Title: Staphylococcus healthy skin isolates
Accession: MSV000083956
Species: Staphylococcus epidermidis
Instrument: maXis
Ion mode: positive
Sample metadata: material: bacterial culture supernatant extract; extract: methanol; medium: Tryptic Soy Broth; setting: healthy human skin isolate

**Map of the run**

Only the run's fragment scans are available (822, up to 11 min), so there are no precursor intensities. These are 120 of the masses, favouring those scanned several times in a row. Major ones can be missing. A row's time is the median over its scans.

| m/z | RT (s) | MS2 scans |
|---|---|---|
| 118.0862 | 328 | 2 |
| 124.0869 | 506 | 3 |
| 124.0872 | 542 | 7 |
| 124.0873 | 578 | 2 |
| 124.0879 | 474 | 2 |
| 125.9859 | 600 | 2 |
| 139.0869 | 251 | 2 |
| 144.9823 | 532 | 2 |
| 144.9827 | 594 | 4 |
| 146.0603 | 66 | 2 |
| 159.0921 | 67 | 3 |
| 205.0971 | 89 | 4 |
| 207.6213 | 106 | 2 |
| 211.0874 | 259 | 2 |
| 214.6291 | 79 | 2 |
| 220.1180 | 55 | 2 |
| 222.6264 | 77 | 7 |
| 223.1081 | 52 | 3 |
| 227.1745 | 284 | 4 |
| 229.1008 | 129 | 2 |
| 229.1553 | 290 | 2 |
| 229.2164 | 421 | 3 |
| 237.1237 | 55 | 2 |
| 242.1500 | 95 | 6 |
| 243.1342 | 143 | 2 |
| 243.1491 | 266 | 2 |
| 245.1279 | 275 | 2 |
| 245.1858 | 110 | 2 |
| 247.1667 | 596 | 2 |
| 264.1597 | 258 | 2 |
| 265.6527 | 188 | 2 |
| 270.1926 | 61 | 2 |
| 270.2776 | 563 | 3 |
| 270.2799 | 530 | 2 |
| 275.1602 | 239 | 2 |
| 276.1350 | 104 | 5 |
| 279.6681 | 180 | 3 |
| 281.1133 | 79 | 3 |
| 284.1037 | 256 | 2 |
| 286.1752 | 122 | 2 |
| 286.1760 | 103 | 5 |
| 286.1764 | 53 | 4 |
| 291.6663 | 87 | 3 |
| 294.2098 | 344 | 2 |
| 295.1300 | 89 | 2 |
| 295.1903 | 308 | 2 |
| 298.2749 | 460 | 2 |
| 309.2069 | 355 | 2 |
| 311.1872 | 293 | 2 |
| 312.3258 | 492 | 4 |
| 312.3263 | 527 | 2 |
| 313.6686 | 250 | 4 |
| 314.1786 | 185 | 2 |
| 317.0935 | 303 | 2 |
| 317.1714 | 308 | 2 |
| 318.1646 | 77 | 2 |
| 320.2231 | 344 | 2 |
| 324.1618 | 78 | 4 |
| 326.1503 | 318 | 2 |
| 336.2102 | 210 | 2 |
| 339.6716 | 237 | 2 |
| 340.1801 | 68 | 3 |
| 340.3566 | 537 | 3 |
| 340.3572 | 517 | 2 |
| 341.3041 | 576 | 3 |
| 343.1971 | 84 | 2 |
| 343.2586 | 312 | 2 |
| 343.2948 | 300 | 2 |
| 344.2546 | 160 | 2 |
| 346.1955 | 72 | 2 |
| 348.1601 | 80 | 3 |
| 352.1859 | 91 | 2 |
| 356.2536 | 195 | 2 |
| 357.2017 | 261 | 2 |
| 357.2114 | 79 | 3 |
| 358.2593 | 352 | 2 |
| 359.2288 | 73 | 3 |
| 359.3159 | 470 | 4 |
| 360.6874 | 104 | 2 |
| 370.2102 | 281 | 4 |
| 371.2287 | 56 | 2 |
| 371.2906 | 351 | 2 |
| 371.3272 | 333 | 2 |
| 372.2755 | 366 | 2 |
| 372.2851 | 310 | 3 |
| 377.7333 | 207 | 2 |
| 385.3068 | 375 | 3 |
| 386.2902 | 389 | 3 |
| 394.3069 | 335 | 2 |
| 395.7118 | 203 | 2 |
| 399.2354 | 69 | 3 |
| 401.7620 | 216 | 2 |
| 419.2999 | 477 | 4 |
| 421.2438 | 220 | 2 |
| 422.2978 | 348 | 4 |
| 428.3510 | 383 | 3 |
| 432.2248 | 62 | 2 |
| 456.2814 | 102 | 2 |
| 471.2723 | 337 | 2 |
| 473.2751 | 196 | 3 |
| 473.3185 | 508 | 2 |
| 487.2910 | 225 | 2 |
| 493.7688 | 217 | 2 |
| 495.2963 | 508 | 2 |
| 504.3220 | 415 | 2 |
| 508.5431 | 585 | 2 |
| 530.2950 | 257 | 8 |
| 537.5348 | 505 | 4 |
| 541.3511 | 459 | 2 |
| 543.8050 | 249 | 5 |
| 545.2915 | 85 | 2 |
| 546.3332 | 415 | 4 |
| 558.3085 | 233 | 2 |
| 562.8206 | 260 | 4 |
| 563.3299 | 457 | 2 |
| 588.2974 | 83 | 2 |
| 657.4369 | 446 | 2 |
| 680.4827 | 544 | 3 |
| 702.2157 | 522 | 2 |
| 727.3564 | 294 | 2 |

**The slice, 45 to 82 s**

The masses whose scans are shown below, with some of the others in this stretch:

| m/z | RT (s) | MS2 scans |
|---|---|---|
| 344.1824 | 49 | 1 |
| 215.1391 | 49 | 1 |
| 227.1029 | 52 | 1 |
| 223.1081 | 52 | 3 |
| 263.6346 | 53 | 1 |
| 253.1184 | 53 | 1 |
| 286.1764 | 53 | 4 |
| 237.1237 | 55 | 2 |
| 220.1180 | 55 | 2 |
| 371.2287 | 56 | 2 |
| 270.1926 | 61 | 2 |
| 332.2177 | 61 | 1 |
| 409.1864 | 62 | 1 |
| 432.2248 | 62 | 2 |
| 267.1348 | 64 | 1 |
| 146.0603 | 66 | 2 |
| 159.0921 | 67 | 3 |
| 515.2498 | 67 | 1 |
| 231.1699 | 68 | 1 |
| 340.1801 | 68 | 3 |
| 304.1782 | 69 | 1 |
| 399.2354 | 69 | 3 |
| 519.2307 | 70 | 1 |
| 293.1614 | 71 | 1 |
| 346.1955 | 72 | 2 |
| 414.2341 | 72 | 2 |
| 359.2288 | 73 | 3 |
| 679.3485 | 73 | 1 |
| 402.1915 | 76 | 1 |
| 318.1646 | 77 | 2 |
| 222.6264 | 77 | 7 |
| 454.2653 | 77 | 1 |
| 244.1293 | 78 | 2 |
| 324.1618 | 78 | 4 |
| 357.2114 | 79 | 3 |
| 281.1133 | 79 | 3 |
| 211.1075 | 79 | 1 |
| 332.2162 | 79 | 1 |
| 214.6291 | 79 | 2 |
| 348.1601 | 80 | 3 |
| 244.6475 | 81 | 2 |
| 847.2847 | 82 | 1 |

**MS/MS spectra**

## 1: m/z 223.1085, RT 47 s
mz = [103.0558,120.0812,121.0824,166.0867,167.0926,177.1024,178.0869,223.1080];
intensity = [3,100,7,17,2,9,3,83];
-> Putatively Glycyl-L-phenylalanine (C11H14N2O3, [M+H]+): NCC(=O)NC(Cc1ccccc1)C(=O)O. Belongs to Organic acids and derivatives > Carboxylic acids and derivatives.
Peak assignments: 103.0558 C8H7+ loss of C3H8N2O3; 120.0812 C8H10N+ phenylalanine immonium; 166.0867 C9H12NO2+ (*NC(Cc1ccccc1)C(=O)O); 177.1024 C10H13N2O+ loss of CH2O2; 223.1080 precursor

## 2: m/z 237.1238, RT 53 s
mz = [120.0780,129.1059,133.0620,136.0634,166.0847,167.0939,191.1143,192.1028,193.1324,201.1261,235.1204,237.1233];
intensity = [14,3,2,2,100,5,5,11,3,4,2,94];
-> [M+H]+ of C12H16N2O3. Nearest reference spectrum Ala-phe, CC(N)C(=O)NC(Cc1ccccc1)C(=O)O; the fit is partial, so an isomer is as likely. Belongs to Carboxylic acids and derivatives.
Peak assignments: 166.0847 C9H12NO2+ loss of C3H5NO; 237.1233 precursor

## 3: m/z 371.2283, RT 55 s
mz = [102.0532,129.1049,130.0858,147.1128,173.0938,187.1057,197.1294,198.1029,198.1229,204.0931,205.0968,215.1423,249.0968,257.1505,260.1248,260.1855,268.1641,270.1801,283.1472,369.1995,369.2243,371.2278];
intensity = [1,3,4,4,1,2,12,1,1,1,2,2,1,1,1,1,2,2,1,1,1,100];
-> C17H31N4O5+; most likely C17H30N4O5 as [M+H]+. No structure assigned. This scan alone may not settle the call.
Peak assignments: 130.0858 C6H12NO2+; 147.1128 C6H15N2O2+; 187.1057 C8H15N2O3+ loss of C9H16N2O2; 197.1294 C10H17N2O2+ loss of C7H14N2O3; 198.1029 C12H12N3+; 198.1229 C9H16N3O2+ loss of C8H15NO3; 215.1423 C15H19O+; 257.1505 C12H21N2O4+ loss of C5H10N2O; 260.1855 C13H26NO4+ loss of C4H5N3O; 268.1641 C13H22N3O3+ loss of C4H9NO2; 270.1801 C13H24N3O3+ loss of C4H7NO2; 371.2278 precursor
Ranked candidates for C17H30N4O5 [M+H]+: Pyroglutamylisoleucyllysine, CCC(C)C(NC(=O)C1CCC(=O)N1)C(=O)NC(CCCCN)C(=O)O 10%; PyroGlu-Leu-Lys, CC(C)CC(NC(=O)C1CCC(=O)N1)C(=O)NC(CCCCN)C(=O)O 9%; none of these 81%

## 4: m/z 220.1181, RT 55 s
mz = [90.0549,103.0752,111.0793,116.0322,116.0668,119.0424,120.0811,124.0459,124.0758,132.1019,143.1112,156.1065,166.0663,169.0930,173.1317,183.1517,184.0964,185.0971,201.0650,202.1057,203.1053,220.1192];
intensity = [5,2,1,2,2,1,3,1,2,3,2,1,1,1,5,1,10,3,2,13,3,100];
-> The ion is C9H18NO5+.
Peak assignments: 90.0549 C3H8NO2+ loss of C6H10O3; 103.0752 C5H11O2+ loss of C4H7NO3; 111.0793 C7H11O+ loss of C2H7NO4; 116.0322 C4H6NO3+ loss of C5H12O2; 120.0811 C8H10N+; 124.0758 C7H10NO+; 132.1019 C6H14NO2+ loss of C3H4O3; 184.0964 C9H14NO3+ loss of 2 H2O; 202.1057 C9H16NO4+ loss of H2O; 220.1192 precursor
Ranked candidates for C9H17NO5 [M+H]+: pantothenic acid, CC(C)(CO)C(O)C(=O)NCCC(=O)O 26%; Hyacinthacine c4, CC1C(O)C(O)C2C(O)C(O)C(CO)N12 8%; COC(=O)CNC(=O)C(O)C(C)(C)CO 4%; none of these 62%

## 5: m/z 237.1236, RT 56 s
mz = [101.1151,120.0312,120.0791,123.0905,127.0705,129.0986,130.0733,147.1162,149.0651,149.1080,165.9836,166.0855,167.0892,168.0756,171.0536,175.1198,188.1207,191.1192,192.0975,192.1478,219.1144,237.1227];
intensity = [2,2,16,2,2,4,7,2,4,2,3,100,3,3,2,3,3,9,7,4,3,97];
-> Tentatively Ala-phe, CC(N)C(=O)NC(Cc1ccccc1)C(=O)O or a related isomer (C12H16N2O3, [M+H]+). Class: Carboxylic acids and derivatives.
Peak assignments: 120.0791 C8H10N+ loss of C4H7NO3; 166.0855 C9H12NO2+ loss of C3H5NO; 191.1192 C11H15N2O+ loss of CH2O2; 237.1227 precursor

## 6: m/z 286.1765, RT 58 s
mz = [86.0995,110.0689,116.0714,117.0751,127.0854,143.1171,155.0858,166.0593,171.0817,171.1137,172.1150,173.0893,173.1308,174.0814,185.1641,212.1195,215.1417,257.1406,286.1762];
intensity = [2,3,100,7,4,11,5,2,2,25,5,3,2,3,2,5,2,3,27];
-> C13H24N3O4+; most likely C13H23N3O4 as [M+H]+. No structure assigned. Class: Carboxylic acids and derivatives.
Peak assignments: 116.0714 C5H10NO2+ loss of C8H14N2O2; 127.0854 C6H11N2O+ loss of C7H13NO3; 143.1171 C7H15N2O+ loss of C6H9NO3; 155.0858 C12H11+; 171.1137 C8H15N2O2+ loss of C5H9NO2; 286.1762 precursor
Ranked candidates for C13H23N3O4 [M+H]+: Gly-Leu-Pro, CC(C)CC(NC(=O)CN)C(=O)N1CCCC1C(=O)O 14%; Ala-Val-Pro, CC(N)C(=O)NC(C(=O)N1CCCC1C(=O)O)C(C)C 9%; Gly-Ile-Pro, CCC(C)C(NC(=O)CN)C(=O)N1CCCC1C(=O)O 6%; CC(C)CC(N)C(=O)NCC(=O)N1CCCC1C(=O)O 6%; Val-Ala-Pro, CC(NC(=O)C(N)C(C)C)C(=O)N1CCCC1C(=O)O 3%; none of these 62%

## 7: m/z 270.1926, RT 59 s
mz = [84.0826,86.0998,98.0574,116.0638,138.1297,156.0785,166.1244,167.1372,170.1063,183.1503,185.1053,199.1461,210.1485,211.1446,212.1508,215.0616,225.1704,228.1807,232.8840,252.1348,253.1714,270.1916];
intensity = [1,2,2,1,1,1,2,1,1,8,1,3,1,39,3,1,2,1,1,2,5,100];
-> Tentatively cyclo(L-Leu-Arg), CC(C)CC1NC(=O)C(CCCNC(=N)N)NC1=O or a related isomer (C12H23N5O2, [M+H]+). Class: Carboxylic acids and derivatives.
Peak assignments: 183.1503 C10H19N2O+ loss of C2H5N3O; 199.1461 C10H19N2O2+ loss of C2H5N3; 211.1446 C11H19N2O2+ loss of CH5N3; 225.1704 C11H21N4O+ loss of CH3NO; 270.1916 precursor
Ranked candidates for C12H23N5O2 [M+H]+: cyclo(L-Leu-Arg), CC(C)CC1NC(=O)C(CCCNC(=N)N)NC1=O 36%; CCC(C)C1NC(=O)C(CCCNC(=N)N)NC1=O (in silico) 8%; none of these 56%

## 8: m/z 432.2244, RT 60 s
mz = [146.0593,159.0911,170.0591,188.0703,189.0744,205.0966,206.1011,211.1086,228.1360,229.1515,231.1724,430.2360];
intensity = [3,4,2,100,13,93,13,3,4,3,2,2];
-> Tentatively CC(C)CC(NC(=O)C(N)CC(N)=O)C(=O)NC(Cc1c[nH]c2ccccc12)C(=O)O or a related isomer (C21H29N5O5, [M+H]+). Class: Polypeptides.
Peak assignments: 188.0703 C11H10NO2+; 205.0966 C11H13N2O2+
Ranked candidates for C21H29N5O5 [M+H]+: CC(C)CC(NC(=O)C(N)CC(N)=O)C(=O)NC(Cc1c[nH]c2ccccc12)C(=O)O 23%; CCC(C)C(NC(=O)C(N)CC(N)=O)C(=O)NC(Cc1c[nH]c2ccccc12)C(=O)O 7%; none of these 70%

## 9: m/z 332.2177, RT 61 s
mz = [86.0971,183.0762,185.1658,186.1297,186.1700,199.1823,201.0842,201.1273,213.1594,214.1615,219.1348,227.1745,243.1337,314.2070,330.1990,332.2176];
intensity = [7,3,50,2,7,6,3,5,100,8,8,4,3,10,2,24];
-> C15H30N3O5+; most likely C15H29N3O5 as [M+H]+. No structure assigned.
Peak assignments: 86.0971 C5H12N+; 185.1658 C10H21N2O+ loss of C5H9NO4; 199.1823 C11H23N2O+ loss of C4H7NO4; 201.1273 C14H17O+; 213.1594 C11H21N2O2+ loss of C4H9NO3; 219.1348 C9H19N2O4+ loss of C6H11NO; 314.2070 C15H28N3O4+ loss of H2O; 332.2176 precursor
Ranked candidates for C15H29N3O5 [M+H]+: Ile-Val-Thr, CCC(C)C(N)C(=O)NC(C(=O)NC(C(=O)O)C(C)O)C(C)C 6%; Leu-Val-Thr, CC(C)CC(N)C(=O)NC(C(=O)NC(C(=O)O)C(C)O)C(C)C 6%; none of these 88%

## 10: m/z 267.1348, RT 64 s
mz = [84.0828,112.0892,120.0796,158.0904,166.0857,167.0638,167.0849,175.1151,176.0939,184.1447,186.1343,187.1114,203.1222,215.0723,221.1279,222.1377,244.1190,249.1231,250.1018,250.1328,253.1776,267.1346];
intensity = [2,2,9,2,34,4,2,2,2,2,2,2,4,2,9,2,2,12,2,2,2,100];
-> Tentatively H-Thr-Phe-OH, CC(O)C(N)C(=O)NC(Cc1ccccc1)C(=O)O or a related isomer (C13H18N2O4, [M+H]+). Class: Carboxylic acids and derivatives. This scan alone may not settle the call.
Peak assignments: 120.0796 C8H10N+ loss of C5H9NO4; 166.0857 C9H12NO2+ loss of C4H7NO2; 221.1279 C12H17N2O2+ loss of CH2O2; 249.1231 C13H17N2O3+ loss of H2O; 267.1346 precursor
Ranked candidates for C13H18N2O4 [M+H]+: H-Thr-Phe-OH, CC(O)C(N)C(=O)NC(Cc1ccccc1)C(=O)O 22%; none of these 78%

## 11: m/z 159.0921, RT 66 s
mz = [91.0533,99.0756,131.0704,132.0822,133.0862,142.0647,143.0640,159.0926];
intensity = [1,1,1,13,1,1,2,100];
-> C10H11N2+; most likely C10H10N2 as [M+H]+. No structure assigned.
Peak assignments: 91.0533 C7H7+ loss of C3H4N2; 132.0822 C9H10N+ loss of HCN; 142.0647 C10H8N+ loss of NH3; 159.0926 precursor
Ranked candidates for C10H10N2 [M+H]+: 1,5-Naphthalenediamine, Nc1cccc2c(N)cccc12 49%; 6-methyl-9H-cyclohepta[b]pyrazine, CC1=Cc2nccnc2CC=C1 10%; 6-methyl-2,3-dihydro-1H-indole-2-carbonitrile, Cc1ccc2c(c1)NC(C#N)C2 8%; none of these 33%

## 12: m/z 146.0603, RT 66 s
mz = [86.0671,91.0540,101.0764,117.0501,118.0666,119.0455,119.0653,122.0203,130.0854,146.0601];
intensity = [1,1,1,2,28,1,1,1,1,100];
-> The ion is C9H8NO+. This scan alone may not settle the call.
Peak assignments: 118.0666 C8H8N+ loss of CO; 146.0601 precursor

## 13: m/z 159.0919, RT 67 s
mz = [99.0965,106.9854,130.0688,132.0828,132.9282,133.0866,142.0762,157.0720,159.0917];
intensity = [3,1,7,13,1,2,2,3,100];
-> Tentative composition C10H11N2+. This scan alone may not settle the call.

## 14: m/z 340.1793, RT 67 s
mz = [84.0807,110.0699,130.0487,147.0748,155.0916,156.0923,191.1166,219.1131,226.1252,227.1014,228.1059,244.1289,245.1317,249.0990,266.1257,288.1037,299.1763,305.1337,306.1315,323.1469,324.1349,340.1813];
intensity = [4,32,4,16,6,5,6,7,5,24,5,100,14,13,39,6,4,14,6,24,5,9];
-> Tentatively Alogliptin, Cn1c(=O)cc(N2CCCC(N)C2)n(Cc2ccccc2C#N)c1=O or a related isomer (C18H21N5O2, [M+H]+). This scan alone may not settle the call.
Peak assignments: 84.0807 C5H10N+; 110.0699 C5H8N3+; 155.0916 C6H11N4O+ loss of C12H11NO; 191.1166 C11H15N2O+ loss of C7H7N3O; 219.1131 C12H15N2O2+ loss of C6H7N3; 249.0990 C16H13N2O+ loss of C2H9N3O; 266.1257 C16H16N3O+ loss of C2H6N2O; 306.1315 C17H16N5O+; 323.1469 C18H19N4O2+ loss of NH3
Ranked candidates for C18H21N5O2 [M+H]+: Alogliptin, Cn1c(=O)cc(N2CCCC(N)C2)n(Cc2ccccc2C#N)c1=O 31%; none of these 69%

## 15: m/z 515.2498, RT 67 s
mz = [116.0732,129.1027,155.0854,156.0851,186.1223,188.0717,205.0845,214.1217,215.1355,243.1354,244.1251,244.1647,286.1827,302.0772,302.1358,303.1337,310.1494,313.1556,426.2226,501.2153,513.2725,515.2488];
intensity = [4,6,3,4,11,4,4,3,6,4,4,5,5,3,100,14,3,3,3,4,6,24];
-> C21H35N6O9+; most likely C21H34N6O9 as [M+H]+. No structure assigned.
Peak assignments: 129.1027 C6H13N2O+; 186.1223 C8H16N3O2+; 244.1251 C5H18N5O6+; 244.1647 C11H22N3O3+; 286.1827 C18H24NO2+; 303.1337 C16H19N2O4+; 515.2488 precursor
Ranked candidates for C21H34N6O9 [M+H]+: CC(C)C(NC(=O)C(N)CC(N)=O)C(=O)N1CCCC1C(=O)NCC(=O)NC(CCC(=O)O)C(=O)O (in silico) 13%; none of these 87%

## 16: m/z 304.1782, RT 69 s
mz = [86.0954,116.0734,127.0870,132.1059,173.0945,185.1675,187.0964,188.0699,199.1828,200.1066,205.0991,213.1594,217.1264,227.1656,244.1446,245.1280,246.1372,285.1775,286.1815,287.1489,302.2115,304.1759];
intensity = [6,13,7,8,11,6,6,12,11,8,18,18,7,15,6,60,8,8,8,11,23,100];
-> Tentative composition C15H22N5O2+. This scan alone may not settle the call.
Peak assignments: 86.0954 C5H12N+; 127.0870 C6H11N2O+ loss of C9H11N3O; 187.0964 C10H11N4+ loss of C5H11NO2; 188.0699 C11H10NO2+ loss of C4H12N4; 200.1066 C13H14NO+ loss of C2H8N4O; 205.0991 C11H13N2O2+ loss of C4H9N3; 244.1446 C14H18N3O+ loss of CH4N2O; 245.1280 C14H17N2O2+ loss of CH5N3; 246.1372 C12H16N5O+ loss of C3H6O; 287.1489 C15H19N4O2+ loss of NH3; 304.1759 precursor
Ranked candidates for C15H21N5O2 [M+H]+: N=C(N)NCCCC1NC(=O)C(Cc2ccccc2)NC1=O 47%; none of these 53%

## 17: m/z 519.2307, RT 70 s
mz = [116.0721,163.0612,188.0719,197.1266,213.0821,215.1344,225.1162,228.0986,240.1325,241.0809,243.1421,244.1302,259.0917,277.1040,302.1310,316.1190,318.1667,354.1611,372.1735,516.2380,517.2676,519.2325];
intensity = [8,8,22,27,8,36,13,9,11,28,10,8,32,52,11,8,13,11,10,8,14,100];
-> C21H35N4O11+; most likely C21H34N4O11 as [M+H]+. No structure assigned. Class: Polypeptides. This scan alone may not settle the call.
Peak assignments: 116.0721 C5H10NO2+; 188.0719 C11H10NO2+; 197.1266 C10H17N2O2+; 213.0821 C4H13N4O6+; 228.0986 C9H14N3O4+; 240.1325 C11H18N3O3+; 241.0809 C10H13N2O5+; 243.1421 C10H19N4O3+; 259.0917 C10H15N2O6+; 519.2325 precursor
Ranked candidates for C21H34N4O11 [M+H]+: CC(C)CC(NC(=O)C(N)CCC(=O)O)C(=O)NC(CCC(=O)O)C(=O)NC(CCC(=O)O)C(=O)O (in silico) 12%; none of these 88%

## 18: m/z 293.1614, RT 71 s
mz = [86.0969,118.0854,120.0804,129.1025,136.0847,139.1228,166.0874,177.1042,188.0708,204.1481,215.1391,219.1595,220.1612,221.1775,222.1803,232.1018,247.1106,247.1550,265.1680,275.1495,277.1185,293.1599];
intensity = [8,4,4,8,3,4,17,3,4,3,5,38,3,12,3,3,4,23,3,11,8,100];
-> Tentative composition C14H21N4O3+.
Peak assignments: 86.0969 C5H12N+; 118.0854 C5H12NO2+ loss of C9H9N3O; 120.0804 C8H10N+ loss of C6H11N3O3; 129.1025 C6H13N2O+ loss of C8H8N2O2; 139.1228 C8H15N2+ loss of C6H6N2O3; 166.0874 C9H12NO2+ loss of C5H9N3O; 188.0708 C11H10NO2+ loss of C3H11N3O; 204.1481 C12H18N3+ loss of C2H3NO3; 215.1391 C10H19N2O3+ loss of C4H2N2; 219.1595 C12H19N4+ loss of C2H2O3; 221.1775 C12H21N4+ loss of C2O3; 247.1550 C13H19N4O+ loss of CH2O2; 265.1680 C13H21N4O2+ loss of CO; 275.1495 C14H19N4O2+ loss of H2O; 293.1599 precursor

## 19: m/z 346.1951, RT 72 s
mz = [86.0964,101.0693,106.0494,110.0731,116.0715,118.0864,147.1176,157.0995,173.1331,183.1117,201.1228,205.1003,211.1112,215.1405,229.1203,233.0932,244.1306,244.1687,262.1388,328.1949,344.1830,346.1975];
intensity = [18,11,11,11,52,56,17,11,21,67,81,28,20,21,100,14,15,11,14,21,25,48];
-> Tentatively Glu-Val-Val, CC(C)C(NC(=O)C(NC(=O)C(N)CCC(=O)O)C(C)C)C(=O)O or a related isomer (C15H27N3O6, [M+H]+).
Peak assignments: 86.0964 C5H12N+; 101.0693 C4H9N2O+; 106.0494 C3H8NO3+; 116.0715 C5H10NO2+; 118.0864 C5H12NO2+; 147.1176 C11H15+ loss of C4H13N3O6; 157.0995 C12H13+; 173.1331 C13H17+; 183.1117 C9H15N2O2+ loss of C6H13NO4; 201.1228 C9H17N2O3+ loss of C6H11NO3; 215.1405 C10H19N2O3+ loss of C5H9NO3; 233.0932 C12H13N2O3+; 244.1306 C10H18N3O4+ loss of C5H10O2; 262.1388 C10H20N3O5+ loss of C5H8O; 346.1975 precursor
Ranked candidates for C15H27N3O6 [M+H]+: Glu-Val-Val, CC(C)C(NC(=O)C(NC(=O)C(N)CCC(=O)O)C(C)C)C(=O)O 36%; none of these 64%

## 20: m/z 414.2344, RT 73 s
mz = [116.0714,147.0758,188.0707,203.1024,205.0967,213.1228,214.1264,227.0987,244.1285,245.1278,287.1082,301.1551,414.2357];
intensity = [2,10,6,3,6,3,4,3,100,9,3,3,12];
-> C18H32N5O6+; most likely C18H31N5O6 as [M+H]+. No structure assigned. Class: Polypeptides.
Peak assignments: 147.0758 C5H11N2O3+; 188.0707 C11H10NO2+; 205.0967 C11H13N2O2+; 244.1285 C10H18N3O4+ loss of C8H14N2O2; 414.2357 precursor
Ranked candidates for C18H31N5O6 [M+H]+: CC(N)C(=O)NC(C(=O)N1CCCC1C(=O)NC(CCC(N)=O)C(=O)O)C(C)C (in silico) 6%; CCC(C)C(NC(=O)CN)C(=O)N1CCCC1C(=O)NC(CCC(N)=O)C(=O)O (in silico) 6%; CC(C)CC(NC(=O)CN)C(=O)N1CCCC1C(=O)NC(CCC(N)=O)C(=O)O (in silico) 4%; none of these 84%

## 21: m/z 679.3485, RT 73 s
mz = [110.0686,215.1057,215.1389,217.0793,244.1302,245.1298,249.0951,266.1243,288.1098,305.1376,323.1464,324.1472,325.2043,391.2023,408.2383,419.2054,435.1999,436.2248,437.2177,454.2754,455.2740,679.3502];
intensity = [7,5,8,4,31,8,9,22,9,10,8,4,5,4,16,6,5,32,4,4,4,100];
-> Elutes with scan 14, and the two masses fit one molecule, C18H21N5O2, as [M+H]+ there and [2M+H]+ here. Going by this scan only: Tentatively CC(C)CC(NC(=O)CNC(=O)C(CCC(N)=O)NC(=O)C(N)Cc1cnc[nH]1)C(=O)N1CCCC1C(=O)NC(CCC(N)=O)C(=O)O or a related isomer (C29H46N10O9, [M+H]+).
Peak assignments: 215.1389 C10H19N2O3+; 679.3502 precursor

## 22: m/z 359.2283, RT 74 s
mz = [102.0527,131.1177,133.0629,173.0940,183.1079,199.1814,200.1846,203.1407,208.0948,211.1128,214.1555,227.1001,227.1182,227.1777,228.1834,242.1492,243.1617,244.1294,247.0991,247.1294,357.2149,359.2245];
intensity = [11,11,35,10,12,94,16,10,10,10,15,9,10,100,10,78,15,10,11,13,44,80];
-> Tentative composition C16H31N4O5+. This spectrum alone may not be enough to confirm it.
Peak assignments: 131.1177 C6H15N2O+; 183.1079 C4H15N4O4+ loss of C12H16O; 199.1814 C11H23N2O+ loss of C5H8N2O4; 208.0948 C6H14N3O5+ loss of C10H17N; 214.1555 C10H20N3O2+ loss of C6H11NO3; 227.1001 C10H15N2O4+ loss of C6H16N2O; 227.1182 C14H15N2O+; 227.1777 C12H23N2O2+ loss of C4H8N2O3; 242.1492 C11H20N3O3+ loss of C5H11NO2; 243.1617 C14H19N4+; 244.1294 C10H18N3O4+ loss of C6H13NO; 247.1294 C10H19N2O5+ loss of C6H12N2; 359.2245 precursor

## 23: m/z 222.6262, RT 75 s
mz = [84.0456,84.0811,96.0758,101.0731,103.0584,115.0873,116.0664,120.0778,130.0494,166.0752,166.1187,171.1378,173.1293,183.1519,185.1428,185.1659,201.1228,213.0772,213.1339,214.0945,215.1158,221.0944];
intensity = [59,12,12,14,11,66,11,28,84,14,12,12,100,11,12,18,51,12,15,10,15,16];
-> No confident match or formula.

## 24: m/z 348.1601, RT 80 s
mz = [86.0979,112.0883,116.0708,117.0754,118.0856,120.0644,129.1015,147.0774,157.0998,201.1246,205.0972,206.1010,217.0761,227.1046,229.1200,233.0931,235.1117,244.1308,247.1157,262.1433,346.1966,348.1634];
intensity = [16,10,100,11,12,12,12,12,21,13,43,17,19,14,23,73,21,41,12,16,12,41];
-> C14H26N3O5S+; most likely C14H25N3O5S as [M+H]+. No structure assigned. Class: Carboxylic acids and derivatives.
Peak assignments: 86.0979 C5H12N+; 116.0708 C5H10NO2+; 118.0856 C5H12NO2+; 120.0644 C4H10NO3+; 129.1015 C6H13N2O+; 147.0774 C5H11N2O3+; 157.0998 C12H13+; 201.1246 C9H17N2O3+ loss of C5H9NO2S; 205.0972 C11H13N2O2+; 229.1200 C10H17N2O4+ loss of C4H9NOS; 235.1117 C9H19N2O3S+ loss of C5H7NO2; 244.1308 C10H18N3O4+ loss of C4H8OS
Ranked candidates for C14H25N3O5S [M+H]+: Thr-Met-Pro, CSCCC(NC(=O)C(N)C(C)O)C(=O)N1CCCC1C(=O)O 43%; none of these 57%

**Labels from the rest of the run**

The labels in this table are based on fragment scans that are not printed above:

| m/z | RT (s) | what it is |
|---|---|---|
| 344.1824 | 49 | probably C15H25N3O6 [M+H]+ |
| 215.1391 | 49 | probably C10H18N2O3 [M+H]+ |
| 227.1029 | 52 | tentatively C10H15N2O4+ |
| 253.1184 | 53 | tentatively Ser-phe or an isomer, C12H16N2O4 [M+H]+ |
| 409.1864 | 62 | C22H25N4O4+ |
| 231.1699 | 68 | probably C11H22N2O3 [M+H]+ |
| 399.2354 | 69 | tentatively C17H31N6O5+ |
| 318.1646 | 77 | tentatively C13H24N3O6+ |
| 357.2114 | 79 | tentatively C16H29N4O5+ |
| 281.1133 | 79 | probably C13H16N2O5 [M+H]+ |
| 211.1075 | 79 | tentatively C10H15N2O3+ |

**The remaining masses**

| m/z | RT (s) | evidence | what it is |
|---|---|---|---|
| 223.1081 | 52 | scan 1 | putatively Glycyl-L-phenylalanine, C11H14N2O3 [M+H]+ |
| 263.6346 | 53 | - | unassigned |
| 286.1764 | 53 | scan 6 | probably C13H23N3O4 [M+H]+ |
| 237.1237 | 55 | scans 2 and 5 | tentatively Ala-phe or an isomer, C12H16N2O3 [M+H]+ |
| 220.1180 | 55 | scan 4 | C9H18NO5+ |
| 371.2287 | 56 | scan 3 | probably C17H30N4O5 [M+H]+ |
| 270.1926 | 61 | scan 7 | tentatively cyclo(L-Leu-Arg) or an isomer, C12H23N5O2 [M+H]+ |
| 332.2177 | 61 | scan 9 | probably C15H29N3O5 [M+H]+ |
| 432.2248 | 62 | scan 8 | tentatively CC(C)CC(NC(=O)C(N)CC(N)=O)C(=O)NC(Cc1c[nH]c2ccccc12)C(=O)O or an isomer, C21H29N5O5 [M+H]+ |
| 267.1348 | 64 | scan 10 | tentatively H-Thr-Phe-OH or an isomer, C13H18N2O4 [M+H]+ |
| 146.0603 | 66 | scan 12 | probably C9H8NO+ |
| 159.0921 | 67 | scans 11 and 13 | probably C10H10N2 [M+H]+ |
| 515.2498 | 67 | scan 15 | probably C21H34N6O9 [M+H]+ |
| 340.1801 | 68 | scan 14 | tentatively Alogliptin or an isomer, C18H21N5O2 [M+H]+ |
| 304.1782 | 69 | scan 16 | tentatively C15H22N5O2+ |
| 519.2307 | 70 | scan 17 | probably C21H34N4O11 [M+H]+ |
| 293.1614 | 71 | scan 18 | tentatively C14H21N4O3+ |
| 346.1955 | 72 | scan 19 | tentatively Glu-Val-Val or an isomer, C15H27N3O6 [M+H]+ |
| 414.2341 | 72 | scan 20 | probably C18H31N5O6 [M+H]+ |
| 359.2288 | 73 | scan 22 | tentatively C16H31N4O5+ |
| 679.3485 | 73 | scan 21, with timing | tentatively CC(C)CC(NC(=O)CNC(=O)C(CCC(N)=O)NC(=O)C(N)Cc1cnc[nH]1)C(=O)N1CCCC1C(=O)NC(CCC(N)=O)C(=O)O or an isomer, C29H46N10O9 [M+H]+, though it may just be [2M+H]+ of the molecule that gives 340.1801 (tentatively Alogliptin or an isomer) |
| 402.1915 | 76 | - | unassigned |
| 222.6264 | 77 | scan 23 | unassigned |
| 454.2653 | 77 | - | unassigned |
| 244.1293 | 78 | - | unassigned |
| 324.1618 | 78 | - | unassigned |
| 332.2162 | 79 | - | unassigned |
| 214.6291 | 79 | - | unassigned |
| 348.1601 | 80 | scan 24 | probably C14H25N3O5S [M+H]+ |
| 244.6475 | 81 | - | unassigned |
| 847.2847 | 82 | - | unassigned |